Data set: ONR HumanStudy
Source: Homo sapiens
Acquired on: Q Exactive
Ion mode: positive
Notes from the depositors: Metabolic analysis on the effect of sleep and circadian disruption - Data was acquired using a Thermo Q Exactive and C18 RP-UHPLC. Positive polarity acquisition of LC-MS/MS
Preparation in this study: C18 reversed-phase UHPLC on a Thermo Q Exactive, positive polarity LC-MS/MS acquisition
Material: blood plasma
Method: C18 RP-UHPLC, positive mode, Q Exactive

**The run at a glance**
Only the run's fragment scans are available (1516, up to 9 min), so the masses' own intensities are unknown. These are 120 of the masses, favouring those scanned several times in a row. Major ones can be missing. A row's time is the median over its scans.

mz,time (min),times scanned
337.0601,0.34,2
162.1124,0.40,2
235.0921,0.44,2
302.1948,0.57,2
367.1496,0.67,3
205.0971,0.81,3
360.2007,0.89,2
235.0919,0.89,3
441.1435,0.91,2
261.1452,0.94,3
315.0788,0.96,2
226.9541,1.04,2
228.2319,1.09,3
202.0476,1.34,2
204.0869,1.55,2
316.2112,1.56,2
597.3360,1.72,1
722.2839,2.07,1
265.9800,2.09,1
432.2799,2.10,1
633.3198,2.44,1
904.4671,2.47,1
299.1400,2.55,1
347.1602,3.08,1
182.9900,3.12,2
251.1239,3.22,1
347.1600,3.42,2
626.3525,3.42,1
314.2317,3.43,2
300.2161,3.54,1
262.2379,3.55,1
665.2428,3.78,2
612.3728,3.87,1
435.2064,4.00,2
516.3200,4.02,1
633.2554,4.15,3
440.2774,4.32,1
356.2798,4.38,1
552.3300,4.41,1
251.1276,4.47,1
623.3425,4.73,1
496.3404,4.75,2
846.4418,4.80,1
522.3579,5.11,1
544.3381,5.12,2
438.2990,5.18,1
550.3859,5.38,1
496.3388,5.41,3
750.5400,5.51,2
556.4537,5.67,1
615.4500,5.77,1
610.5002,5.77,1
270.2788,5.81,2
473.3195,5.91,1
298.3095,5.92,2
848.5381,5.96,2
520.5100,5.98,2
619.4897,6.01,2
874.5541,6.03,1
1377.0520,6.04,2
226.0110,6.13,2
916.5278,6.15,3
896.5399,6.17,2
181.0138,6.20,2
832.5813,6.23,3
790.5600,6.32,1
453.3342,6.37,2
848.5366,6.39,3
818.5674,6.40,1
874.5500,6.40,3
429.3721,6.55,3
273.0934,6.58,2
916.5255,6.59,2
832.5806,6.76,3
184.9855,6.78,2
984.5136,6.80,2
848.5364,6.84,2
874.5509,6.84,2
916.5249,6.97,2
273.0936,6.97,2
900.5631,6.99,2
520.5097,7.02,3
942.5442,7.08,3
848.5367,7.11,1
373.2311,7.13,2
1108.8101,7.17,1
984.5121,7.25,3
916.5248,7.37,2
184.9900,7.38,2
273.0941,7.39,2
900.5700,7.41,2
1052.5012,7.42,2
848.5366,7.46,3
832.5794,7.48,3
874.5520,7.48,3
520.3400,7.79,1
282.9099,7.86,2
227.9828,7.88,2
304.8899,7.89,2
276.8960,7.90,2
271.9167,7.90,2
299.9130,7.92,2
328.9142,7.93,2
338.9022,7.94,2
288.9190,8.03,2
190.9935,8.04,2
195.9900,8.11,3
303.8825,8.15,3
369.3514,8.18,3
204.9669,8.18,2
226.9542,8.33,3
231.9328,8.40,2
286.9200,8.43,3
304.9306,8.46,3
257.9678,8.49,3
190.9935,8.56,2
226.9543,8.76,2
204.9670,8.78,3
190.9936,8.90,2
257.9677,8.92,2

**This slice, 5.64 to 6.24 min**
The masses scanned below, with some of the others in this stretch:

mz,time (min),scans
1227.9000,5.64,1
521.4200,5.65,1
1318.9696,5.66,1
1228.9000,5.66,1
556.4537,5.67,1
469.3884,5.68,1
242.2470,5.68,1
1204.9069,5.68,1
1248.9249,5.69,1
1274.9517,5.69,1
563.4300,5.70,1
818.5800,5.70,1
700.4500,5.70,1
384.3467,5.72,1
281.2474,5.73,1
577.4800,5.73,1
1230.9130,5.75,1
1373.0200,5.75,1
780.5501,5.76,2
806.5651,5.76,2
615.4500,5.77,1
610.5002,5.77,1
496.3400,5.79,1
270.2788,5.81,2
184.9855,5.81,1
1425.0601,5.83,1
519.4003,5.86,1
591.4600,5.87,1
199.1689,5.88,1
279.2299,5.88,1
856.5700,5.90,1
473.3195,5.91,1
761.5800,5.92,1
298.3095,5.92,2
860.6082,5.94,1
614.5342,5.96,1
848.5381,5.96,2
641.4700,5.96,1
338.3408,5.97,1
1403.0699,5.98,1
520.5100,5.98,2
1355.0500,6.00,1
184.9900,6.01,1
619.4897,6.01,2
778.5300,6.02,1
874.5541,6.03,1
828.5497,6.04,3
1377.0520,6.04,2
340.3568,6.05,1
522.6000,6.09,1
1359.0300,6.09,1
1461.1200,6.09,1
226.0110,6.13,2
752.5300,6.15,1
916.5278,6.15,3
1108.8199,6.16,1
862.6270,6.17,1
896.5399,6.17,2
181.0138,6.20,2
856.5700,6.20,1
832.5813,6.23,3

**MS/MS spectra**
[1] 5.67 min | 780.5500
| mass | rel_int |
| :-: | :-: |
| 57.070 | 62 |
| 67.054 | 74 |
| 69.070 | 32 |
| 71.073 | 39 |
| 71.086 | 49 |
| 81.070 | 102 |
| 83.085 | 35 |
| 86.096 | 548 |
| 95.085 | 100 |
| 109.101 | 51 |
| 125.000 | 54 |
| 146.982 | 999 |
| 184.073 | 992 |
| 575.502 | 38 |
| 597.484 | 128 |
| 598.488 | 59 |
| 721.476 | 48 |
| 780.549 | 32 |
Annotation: Tentative composition C44H79NO8P+. Likely class: Glycerophospholipids.
Assigned peaks: 57.070 = C4H9+ | 67.054 = C5H7+ | 71.086 = C5H11+ | 81.070 = C6H9+ | 86.096 = C5H12N+ | 95.085 = C7H11+ | 109.101 = C8H13+ | 125.000 = C2H6O4P+ | 184.073 = C5H15NO4P+ | 721.476 = C41H70O8P+ (loss of C3H9N) | 780.549 = precursor

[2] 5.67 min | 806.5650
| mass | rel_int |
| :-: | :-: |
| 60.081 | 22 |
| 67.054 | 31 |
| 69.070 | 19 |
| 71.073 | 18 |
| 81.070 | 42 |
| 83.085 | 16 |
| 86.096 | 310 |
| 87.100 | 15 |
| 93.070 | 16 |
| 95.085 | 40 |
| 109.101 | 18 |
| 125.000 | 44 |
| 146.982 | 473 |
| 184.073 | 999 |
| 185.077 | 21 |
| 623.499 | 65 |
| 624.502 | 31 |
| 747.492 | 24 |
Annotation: Tentative composition C44H82NNaO8P+. Likely class: Glycerophospholipids.
Assigned peaks: 81.070 = C6H9+ | 86.096 = C5H12N+ | 95.085 = C7H11+ | 146.982 = C2H5NaO4P+

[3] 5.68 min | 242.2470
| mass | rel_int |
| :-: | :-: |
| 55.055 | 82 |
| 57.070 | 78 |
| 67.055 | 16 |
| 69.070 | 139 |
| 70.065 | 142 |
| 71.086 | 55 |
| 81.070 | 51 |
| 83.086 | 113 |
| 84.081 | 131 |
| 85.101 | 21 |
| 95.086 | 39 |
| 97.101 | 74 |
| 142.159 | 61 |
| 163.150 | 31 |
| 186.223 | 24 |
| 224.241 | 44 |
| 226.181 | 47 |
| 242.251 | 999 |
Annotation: Ranked ion formulas (unconfirmed): C15H32NO+, score 0.63. If right, neutral C15H31NO, [M+H]+. Assuming C15H32NO+: fragments: 186.223 C12H28N+, 142.159 C9H20N+, 97.101 C7H13+, 95.086 C7H11+, 85.101 C6H13+, 84.081 C5H10N+, 83.086 C6H11+, 81.070 C6H9+, 71.086 C5H11+, 70.065 C4H8N+, 69.070 C5H9+, 67.055 C5H7+, 57.070 C4H9+, 55.055 C4H7+. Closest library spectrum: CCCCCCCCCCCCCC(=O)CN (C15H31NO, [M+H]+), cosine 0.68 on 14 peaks; too weak to name it.

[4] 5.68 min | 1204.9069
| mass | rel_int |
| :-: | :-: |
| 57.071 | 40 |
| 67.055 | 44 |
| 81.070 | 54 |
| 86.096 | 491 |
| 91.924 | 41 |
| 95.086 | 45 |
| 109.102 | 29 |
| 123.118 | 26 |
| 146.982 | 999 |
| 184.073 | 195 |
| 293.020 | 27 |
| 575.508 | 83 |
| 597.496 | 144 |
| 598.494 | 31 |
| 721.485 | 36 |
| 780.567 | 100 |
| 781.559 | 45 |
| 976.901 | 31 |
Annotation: Low-mass fragments fit 86.096 C5H12N+, 81.070 C6H9+.

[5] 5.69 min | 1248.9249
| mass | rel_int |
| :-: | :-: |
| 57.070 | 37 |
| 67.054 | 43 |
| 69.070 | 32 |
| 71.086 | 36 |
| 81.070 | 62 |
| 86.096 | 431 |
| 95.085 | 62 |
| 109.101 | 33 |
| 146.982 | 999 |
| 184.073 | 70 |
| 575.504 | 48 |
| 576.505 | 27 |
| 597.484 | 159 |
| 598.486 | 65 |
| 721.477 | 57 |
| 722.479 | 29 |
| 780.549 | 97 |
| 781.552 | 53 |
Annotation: Low-mass fragments fit 95.085 C7H11+, 86.096 C5H12N+, 81.070 C6H9+.

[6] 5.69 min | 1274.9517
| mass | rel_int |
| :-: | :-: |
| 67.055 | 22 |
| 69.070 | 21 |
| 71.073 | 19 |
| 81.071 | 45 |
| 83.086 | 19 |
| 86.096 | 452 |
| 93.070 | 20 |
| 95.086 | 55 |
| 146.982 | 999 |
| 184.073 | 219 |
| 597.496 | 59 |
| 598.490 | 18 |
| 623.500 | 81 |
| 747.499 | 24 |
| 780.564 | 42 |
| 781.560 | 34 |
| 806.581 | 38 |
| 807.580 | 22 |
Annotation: Tentative composition C70H132NO18+. This ion alone may not settle the call. Much of the strong signal is not assigned to this ion.

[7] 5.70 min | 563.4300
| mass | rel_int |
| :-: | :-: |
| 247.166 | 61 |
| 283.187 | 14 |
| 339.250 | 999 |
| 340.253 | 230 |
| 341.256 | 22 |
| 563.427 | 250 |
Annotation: Tentative composition C32H60NaO6+.
Assigned peaks: 247.166 = C14H24NaO2+ | 339.250 = C18H36NaO4+ | 563.427 = precursor

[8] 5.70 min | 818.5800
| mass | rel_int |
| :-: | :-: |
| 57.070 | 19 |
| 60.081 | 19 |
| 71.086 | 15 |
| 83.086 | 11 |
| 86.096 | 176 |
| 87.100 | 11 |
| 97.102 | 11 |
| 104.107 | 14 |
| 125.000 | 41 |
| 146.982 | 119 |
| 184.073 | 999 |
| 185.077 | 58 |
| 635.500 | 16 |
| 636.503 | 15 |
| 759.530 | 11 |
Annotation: Tentative composition C44H83NO10P+. The selected precursor is its M+2 isotope peak.

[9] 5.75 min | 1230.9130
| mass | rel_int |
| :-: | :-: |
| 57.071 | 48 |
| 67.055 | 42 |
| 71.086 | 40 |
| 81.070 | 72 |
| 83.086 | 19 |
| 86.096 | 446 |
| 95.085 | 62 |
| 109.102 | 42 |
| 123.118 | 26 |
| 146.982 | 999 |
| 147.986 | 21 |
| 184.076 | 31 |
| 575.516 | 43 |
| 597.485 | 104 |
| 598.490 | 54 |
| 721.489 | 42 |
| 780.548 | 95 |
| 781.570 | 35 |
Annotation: Low-mass fragments fit 95.085 C7H11+, 86.096 C5H12N+, 81.070 C6H9+.

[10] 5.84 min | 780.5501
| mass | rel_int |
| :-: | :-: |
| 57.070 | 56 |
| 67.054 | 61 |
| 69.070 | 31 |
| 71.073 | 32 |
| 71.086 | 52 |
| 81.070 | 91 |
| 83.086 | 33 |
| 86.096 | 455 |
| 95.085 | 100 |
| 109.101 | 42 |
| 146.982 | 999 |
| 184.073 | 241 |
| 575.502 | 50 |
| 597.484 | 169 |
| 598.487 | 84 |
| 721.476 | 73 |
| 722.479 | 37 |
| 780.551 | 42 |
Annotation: C42H80NNaO8P+; most likely C42H80NO8P as [M+Na]+. No structure assigned. Likely class: Glycerophospholipids.
Assigned peaks: 57.070 = C4H9+ | 67.054 = C5H7+ | 71.086 = C5H11+ | 81.070 = C6H9+ | 86.096 = C5H12N+ | 95.085 = C7H11+ | 109.101 = C8H13+ | 146.982 = C2H5NaO4P+ | 721.476 = C39H71NaO8P+ (loss of C3H9N) | 780.551 = precursor

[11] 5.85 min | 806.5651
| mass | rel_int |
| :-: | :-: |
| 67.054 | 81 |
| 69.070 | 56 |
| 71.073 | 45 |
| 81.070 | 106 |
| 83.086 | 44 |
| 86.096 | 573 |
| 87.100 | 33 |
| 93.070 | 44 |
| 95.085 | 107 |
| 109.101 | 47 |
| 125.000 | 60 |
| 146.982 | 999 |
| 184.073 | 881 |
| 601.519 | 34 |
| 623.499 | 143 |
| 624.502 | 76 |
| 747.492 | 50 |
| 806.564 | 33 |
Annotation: Tentative composition C44H82NNaO8P+. Likely class: Glycerophospholipids.
Assigned peaks: 67.054 = C5H7+ | 69.070 = C5H9+ | 81.070 = C6H9+ | 83.086 = C6H11+ | 86.096 = C5H12N+ | 93.070 = C7H9+ | 95.085 = C7H11+ | 109.101 = C8H13+ | 146.982 = C2H5NaO4P+ | 747.492 = C41H73NaO8P+ (loss of C3H9N) | 806.564 = precursor

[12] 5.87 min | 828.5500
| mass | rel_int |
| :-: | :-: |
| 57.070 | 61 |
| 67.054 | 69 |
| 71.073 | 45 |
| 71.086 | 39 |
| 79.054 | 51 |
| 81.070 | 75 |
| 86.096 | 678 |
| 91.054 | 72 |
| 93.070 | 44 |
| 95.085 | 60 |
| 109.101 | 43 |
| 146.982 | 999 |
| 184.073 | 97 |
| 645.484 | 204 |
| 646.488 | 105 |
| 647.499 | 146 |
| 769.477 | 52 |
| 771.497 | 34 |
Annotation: C46H80NNaO8P+; most likely C46H80NO8P as [M+Na]+. No structure assigned. Likely class: Glycerophospholipids.
Assigned peaks: 57.070 = C4H9+ | 67.054 = C5H7+ | 79.054 = C6H7+ | 81.070 = C6H9+ | 86.096 = C5H12N+ | 91.054 = C7H7+ | 93.070 = C7H9+ | 95.085 = C7H11+ | 109.101 = C8H13+ | 146.982 = C2H5NaO4P+ | 769.477 = C43H71NaO8P+ (loss of C3H9N)

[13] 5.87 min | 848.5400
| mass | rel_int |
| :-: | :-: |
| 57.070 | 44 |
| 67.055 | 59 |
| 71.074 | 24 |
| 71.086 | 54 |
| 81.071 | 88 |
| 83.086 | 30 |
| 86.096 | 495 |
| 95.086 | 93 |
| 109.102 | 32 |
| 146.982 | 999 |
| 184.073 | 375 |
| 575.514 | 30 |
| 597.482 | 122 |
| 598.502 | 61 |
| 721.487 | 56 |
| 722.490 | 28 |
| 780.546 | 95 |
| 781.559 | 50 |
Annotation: Tentative composition C45H80NNaO10P+. This ion alone may not settle the call.
Assigned peaks: 57.070 = C4H9+ | 67.055 = C5H7+ | 71.086 = C5H11+ | 81.071 = C6H9+ | 86.096 = C5H12N+ | 95.086 = C7H11+ | 146.982 = C2H5NaO4P+

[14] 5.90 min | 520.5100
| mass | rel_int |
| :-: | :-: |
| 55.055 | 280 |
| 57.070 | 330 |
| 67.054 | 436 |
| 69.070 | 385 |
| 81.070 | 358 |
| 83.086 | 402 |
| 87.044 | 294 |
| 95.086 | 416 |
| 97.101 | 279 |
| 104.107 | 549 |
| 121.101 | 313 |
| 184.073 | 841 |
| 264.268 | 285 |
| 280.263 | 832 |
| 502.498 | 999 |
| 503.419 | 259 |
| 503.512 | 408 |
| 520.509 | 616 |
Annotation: Neutral losses: H2O to 502.498. Low-mass fragments fit 121.101 C9H13+, 104.107 C5H14NO+, 97.101 C7H13+, 95.086 C7H11+, 87.044 C4H7O2+, 83.086 C6H11+, 81.070 C6H9+, 69.070 C5H9+, 67.054 C5H7+, 57.070 C4H9+, 55.055 C4H7+. Often a marker: 104.107 (choline); isomers are possible.

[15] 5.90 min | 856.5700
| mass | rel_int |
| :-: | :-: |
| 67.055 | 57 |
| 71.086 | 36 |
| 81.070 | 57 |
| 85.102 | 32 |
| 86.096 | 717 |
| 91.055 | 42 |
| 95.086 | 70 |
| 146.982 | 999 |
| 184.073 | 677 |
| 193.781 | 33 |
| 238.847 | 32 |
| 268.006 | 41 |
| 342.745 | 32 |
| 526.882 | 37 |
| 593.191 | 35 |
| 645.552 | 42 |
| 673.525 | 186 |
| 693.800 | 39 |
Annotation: Low-mass fragments fit 95.086 C7H11+, 86.096 C5H12N+, 81.070 C6H9+, 67.055 C5H7+.

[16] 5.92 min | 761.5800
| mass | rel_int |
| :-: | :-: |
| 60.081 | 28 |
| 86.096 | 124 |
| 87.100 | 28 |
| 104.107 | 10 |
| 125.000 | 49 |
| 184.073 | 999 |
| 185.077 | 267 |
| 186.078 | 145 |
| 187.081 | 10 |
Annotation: Tentative composition C41H82N2O8P+.
Assigned peaks: 86.096 = C5H12N+ | 125.000 = C2H6O4P+ | 184.073 = C5H15NO4P+

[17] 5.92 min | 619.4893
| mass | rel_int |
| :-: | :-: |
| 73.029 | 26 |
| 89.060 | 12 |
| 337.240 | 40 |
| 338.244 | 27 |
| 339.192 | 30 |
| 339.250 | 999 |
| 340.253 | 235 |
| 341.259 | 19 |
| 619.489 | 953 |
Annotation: Tentative composition C36H68NaO6+.
Assigned peaks: 339.250 = C18H36NaO4+ | 619.489 = precursor

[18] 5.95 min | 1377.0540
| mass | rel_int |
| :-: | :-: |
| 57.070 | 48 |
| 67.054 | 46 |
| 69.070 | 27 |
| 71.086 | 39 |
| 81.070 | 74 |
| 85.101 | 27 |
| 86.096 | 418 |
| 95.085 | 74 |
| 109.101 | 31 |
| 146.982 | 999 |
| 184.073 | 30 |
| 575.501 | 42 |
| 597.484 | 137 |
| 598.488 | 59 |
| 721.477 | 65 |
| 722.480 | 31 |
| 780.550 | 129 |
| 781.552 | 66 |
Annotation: Low-mass fragments fit 95.085 C7H11+, 86.096 C5H12N+, 81.070 C6H9+.

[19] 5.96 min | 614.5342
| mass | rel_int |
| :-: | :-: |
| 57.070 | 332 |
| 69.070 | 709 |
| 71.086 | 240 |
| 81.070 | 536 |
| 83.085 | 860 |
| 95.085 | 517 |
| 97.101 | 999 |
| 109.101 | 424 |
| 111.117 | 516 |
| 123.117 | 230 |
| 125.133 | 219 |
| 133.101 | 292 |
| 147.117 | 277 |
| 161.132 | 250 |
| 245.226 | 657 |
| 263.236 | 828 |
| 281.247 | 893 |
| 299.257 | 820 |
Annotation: Tentative composition C36H72NO6+.
Assigned peaks: 57.070 = C4H9+ | 69.070 = C5H9+ | 71.086 = C5H11+ | 81.070 = C6H9+ | 83.085 = C6H11+ | 95.085 = C7H11+ | 97.101 = C7H13+ | 109.101 = C8H13+ | 111.117 = C8H15+ | 123.117 = C9H15+ | 125.133 = C9H17+ | 133.101 = C10H13+ | 147.117 = C11H15+ | 161.132 = C12H17+ | 245.226 = C18H29+ | 263.236 = C18H31O+ | 281.247 = C18H33O2+ | 299.257 = C18H35O3+

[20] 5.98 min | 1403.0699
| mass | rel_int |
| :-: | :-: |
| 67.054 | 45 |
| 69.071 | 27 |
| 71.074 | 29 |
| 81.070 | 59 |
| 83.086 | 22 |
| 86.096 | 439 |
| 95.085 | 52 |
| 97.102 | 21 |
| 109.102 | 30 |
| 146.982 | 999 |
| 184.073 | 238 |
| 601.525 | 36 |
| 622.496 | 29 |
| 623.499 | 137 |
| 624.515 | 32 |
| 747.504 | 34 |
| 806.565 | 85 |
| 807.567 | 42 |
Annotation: Low-mass fragments fit 95.085 C7H11+, 86.096 C5H12N+, 81.070 C6H9+.

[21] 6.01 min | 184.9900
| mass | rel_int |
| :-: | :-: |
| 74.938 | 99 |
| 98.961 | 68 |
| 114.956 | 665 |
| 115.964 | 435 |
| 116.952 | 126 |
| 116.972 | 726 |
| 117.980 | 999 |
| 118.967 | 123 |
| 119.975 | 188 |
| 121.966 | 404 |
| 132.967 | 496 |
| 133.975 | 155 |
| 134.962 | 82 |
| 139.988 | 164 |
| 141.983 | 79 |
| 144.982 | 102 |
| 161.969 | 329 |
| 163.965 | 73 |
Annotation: Reads as inorganic or metal-containing ion.

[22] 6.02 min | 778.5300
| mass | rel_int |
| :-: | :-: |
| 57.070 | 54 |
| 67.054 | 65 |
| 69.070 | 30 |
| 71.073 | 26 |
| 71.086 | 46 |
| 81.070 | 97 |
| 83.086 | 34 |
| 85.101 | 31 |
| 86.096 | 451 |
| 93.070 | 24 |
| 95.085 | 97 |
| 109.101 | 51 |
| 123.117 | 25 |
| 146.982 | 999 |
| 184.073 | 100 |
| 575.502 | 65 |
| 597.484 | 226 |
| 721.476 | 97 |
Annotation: Likely the lipid PC 34:3 (C42H78NO8P, [M+Na]+). A better scan would help confirm this.
Assigned peaks: 57.070 = C4H9+ | 67.054 = C5H7+ | 71.086 = C5H11+ | 81.070 = C6H9+ | 86.096 = C5H12N+ | 95.085 = C7H11+ | 109.101 = C8H13+ | 146.982 = C2H5NaO4P+ | 721.476 = C39H71NaO8P+ (loss of C3H7N)

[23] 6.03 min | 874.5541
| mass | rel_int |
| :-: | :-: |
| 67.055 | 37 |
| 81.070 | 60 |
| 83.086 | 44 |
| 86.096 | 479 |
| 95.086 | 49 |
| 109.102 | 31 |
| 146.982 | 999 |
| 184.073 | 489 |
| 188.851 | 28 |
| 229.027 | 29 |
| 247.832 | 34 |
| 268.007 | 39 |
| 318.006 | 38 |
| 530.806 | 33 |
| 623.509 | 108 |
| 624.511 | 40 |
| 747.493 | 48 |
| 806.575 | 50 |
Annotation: Low-mass fragments fit 86.096 C5H12N+, 81.070 C6H9+.

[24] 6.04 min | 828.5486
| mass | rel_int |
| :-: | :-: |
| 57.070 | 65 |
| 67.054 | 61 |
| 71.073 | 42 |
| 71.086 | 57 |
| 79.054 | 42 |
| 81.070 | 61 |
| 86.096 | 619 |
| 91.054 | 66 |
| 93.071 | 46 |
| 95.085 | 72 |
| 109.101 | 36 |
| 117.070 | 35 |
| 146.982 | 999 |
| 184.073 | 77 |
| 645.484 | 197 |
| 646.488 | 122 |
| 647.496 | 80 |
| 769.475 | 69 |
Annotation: C46H80NNaO8P+; most likely C46H80NO8P as [M+Na]+. No structure assigned. Likely class: Glycerophospholipids.
Assigned peaks: 57.070 = C4H9+ | 67.054 = C5H7+ | 71.086 = C5H11+ | 79.054 = C6H7+ | 81.070 = C6H9+ | 86.096 = C5H12N+ | 91.054 = C7H7+ | 93.071 = C7H9+ | 95.085 = C7H11+ | 146.982 = C2H5NaO4P+ | 769.475 = C43H71NaO8P+ (loss of C3H9N)

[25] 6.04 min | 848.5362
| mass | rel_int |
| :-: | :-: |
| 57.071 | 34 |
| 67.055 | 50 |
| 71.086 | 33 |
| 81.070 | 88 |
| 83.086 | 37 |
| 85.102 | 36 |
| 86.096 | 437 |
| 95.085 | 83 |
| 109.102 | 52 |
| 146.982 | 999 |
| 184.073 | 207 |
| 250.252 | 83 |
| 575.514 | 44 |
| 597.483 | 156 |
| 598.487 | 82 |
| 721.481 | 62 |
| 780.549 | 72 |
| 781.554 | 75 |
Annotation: Tentative composition C45H80NNaO10P+. A better scan would help confirm this.
Candidates for C45H80NO10P [M+Na]+, with the chance of each: CCCCCCCCCCCCCCCCC(=O)OC(COC(=O)CCCC=CCC1C=CC(=O)C1C=CC(O)CCCCC)COP(=O)([O-])OCC[N+](C)(C)C (0.07) | CCCCCCCCCCCCCCCCC(=O)OCC(COP(=O)([O-])OCC[N+](C)(C)C)OC(=O)CCCC=CCC1C=CC(=O)C1C=CC(O)CCCCC (0.04) | none of these (0.89)
Assigned peaks: 67.055 = C5H7+ | 81.070 = C6H9+ | 86.096 = C5H12N+ | 95.085 = C7H11+ | 109.102 = C8H13+ | 146.982 = C2H5NaO4P+

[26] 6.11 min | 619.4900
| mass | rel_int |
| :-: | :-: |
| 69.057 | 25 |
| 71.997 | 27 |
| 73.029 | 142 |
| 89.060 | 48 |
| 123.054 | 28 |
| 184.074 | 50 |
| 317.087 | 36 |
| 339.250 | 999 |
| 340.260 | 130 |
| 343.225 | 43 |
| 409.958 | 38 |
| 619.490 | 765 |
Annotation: Tentative composition C36H68NaO6+.
Assigned peaks: 73.029 = C3H5O2+ | 339.250 = C18H36NaO4+ | 619.490 = precursor

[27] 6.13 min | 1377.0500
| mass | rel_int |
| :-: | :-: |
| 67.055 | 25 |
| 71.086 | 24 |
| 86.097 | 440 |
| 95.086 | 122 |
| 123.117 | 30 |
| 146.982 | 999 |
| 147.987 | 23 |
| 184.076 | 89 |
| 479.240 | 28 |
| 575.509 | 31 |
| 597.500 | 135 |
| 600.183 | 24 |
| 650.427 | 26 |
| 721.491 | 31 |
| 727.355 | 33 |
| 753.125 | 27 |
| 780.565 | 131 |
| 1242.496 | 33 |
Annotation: Low-mass fragments fit 95.086 C7H11+, 86.097 C5H12N+.

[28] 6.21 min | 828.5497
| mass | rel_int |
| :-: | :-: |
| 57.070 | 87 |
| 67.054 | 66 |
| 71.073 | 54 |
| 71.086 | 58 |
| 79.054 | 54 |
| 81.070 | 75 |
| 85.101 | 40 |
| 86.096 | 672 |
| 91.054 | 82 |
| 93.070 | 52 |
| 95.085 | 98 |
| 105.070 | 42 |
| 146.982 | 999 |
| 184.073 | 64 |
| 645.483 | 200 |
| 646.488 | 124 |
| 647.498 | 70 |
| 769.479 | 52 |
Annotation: C46H80NNaO8P+; most likely C46H80NO8P as [M+Na]+. No structure assigned. Likely class: Glycerophospholipids.
Assigned peaks: 57.070 = C4H9+ | 67.054 = C5H7+ | 71.086 = C5H11+ | 79.054 = C6H7+ | 81.070 = C6H9+ | 85.101 = C6H13+ | 86.096 = C5H12N+ | 91.054 = C7H7+ | 93.070 = C7H9+ | 95.085 = C7H11+ | 105.070 = C8H9+ | 146.982 = C2H5NaO4P+ | 769.479 = C43H71NaO8P+ (loss of C3H9N)

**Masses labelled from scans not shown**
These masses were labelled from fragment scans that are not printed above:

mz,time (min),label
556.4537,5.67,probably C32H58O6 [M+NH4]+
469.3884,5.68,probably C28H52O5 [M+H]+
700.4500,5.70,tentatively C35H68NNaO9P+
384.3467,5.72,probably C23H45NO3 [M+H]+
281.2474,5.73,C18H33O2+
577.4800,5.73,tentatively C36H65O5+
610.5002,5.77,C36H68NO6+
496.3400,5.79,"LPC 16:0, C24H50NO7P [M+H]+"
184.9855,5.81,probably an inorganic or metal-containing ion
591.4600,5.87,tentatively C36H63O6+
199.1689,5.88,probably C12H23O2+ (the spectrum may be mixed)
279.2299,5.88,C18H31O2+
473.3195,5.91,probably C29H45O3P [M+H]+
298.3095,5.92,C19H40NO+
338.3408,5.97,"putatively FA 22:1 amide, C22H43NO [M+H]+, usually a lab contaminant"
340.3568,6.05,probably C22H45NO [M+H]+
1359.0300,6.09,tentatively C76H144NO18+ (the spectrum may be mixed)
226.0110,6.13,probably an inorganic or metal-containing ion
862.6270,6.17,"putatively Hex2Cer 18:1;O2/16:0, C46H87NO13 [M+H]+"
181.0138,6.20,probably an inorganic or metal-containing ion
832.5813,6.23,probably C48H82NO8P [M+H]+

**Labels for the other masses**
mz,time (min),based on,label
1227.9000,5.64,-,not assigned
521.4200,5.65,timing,probably [M+H-H2O]+ of the molecule that gives 556.4537 (C32H58O6)
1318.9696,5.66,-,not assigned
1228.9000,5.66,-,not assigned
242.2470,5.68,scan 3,not assigned
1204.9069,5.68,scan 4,not assigned
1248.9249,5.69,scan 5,not assigned
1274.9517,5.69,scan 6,tentatively C70H132NO18+ (the spectrum may be mixed)
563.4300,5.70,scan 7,tentatively C32H60NaO6+
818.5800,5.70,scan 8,perhaps an isotope peak of C44H83NO10P+
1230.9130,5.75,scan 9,not assigned
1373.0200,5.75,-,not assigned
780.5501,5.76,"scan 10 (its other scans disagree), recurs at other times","probably C42H80NO8P [M+Na]+ (perhaps background, or a peak's tail)"
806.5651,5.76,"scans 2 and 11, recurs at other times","tentatively C44H82NNaO8P+ (perhaps background, or a peak's tail)"
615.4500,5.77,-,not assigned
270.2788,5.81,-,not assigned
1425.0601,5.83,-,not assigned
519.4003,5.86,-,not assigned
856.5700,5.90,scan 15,not assigned
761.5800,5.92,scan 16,tentatively C41H82N2O8P+
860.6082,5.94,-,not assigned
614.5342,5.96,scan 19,tentatively C36H72NO6+
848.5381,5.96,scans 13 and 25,tentatively C45H80NNaO10P+
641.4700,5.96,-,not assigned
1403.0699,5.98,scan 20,not assigned
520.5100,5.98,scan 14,not assigned
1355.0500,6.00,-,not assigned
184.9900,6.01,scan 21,probably an inorganic or metal-containing ion
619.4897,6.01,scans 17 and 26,tentatively C36H68NaO6+
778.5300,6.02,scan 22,"likely PC 34:3, C42H78NO8P [M+Na]+"
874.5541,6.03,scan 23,not assigned
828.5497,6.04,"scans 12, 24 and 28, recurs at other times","probably C46H80NO8P [M+Na]+ (perhaps background, or a peak's tail)"
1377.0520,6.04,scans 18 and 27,not assigned
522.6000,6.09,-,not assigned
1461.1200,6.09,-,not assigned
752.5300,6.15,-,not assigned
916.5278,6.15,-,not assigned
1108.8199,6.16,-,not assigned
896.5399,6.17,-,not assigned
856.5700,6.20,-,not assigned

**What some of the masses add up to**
- At 5.67 min, 2 masses probably come from one molecule, C32H58O6: 556.4537 [M+NH4]+ and 521.4200 [M+H-H2O]+.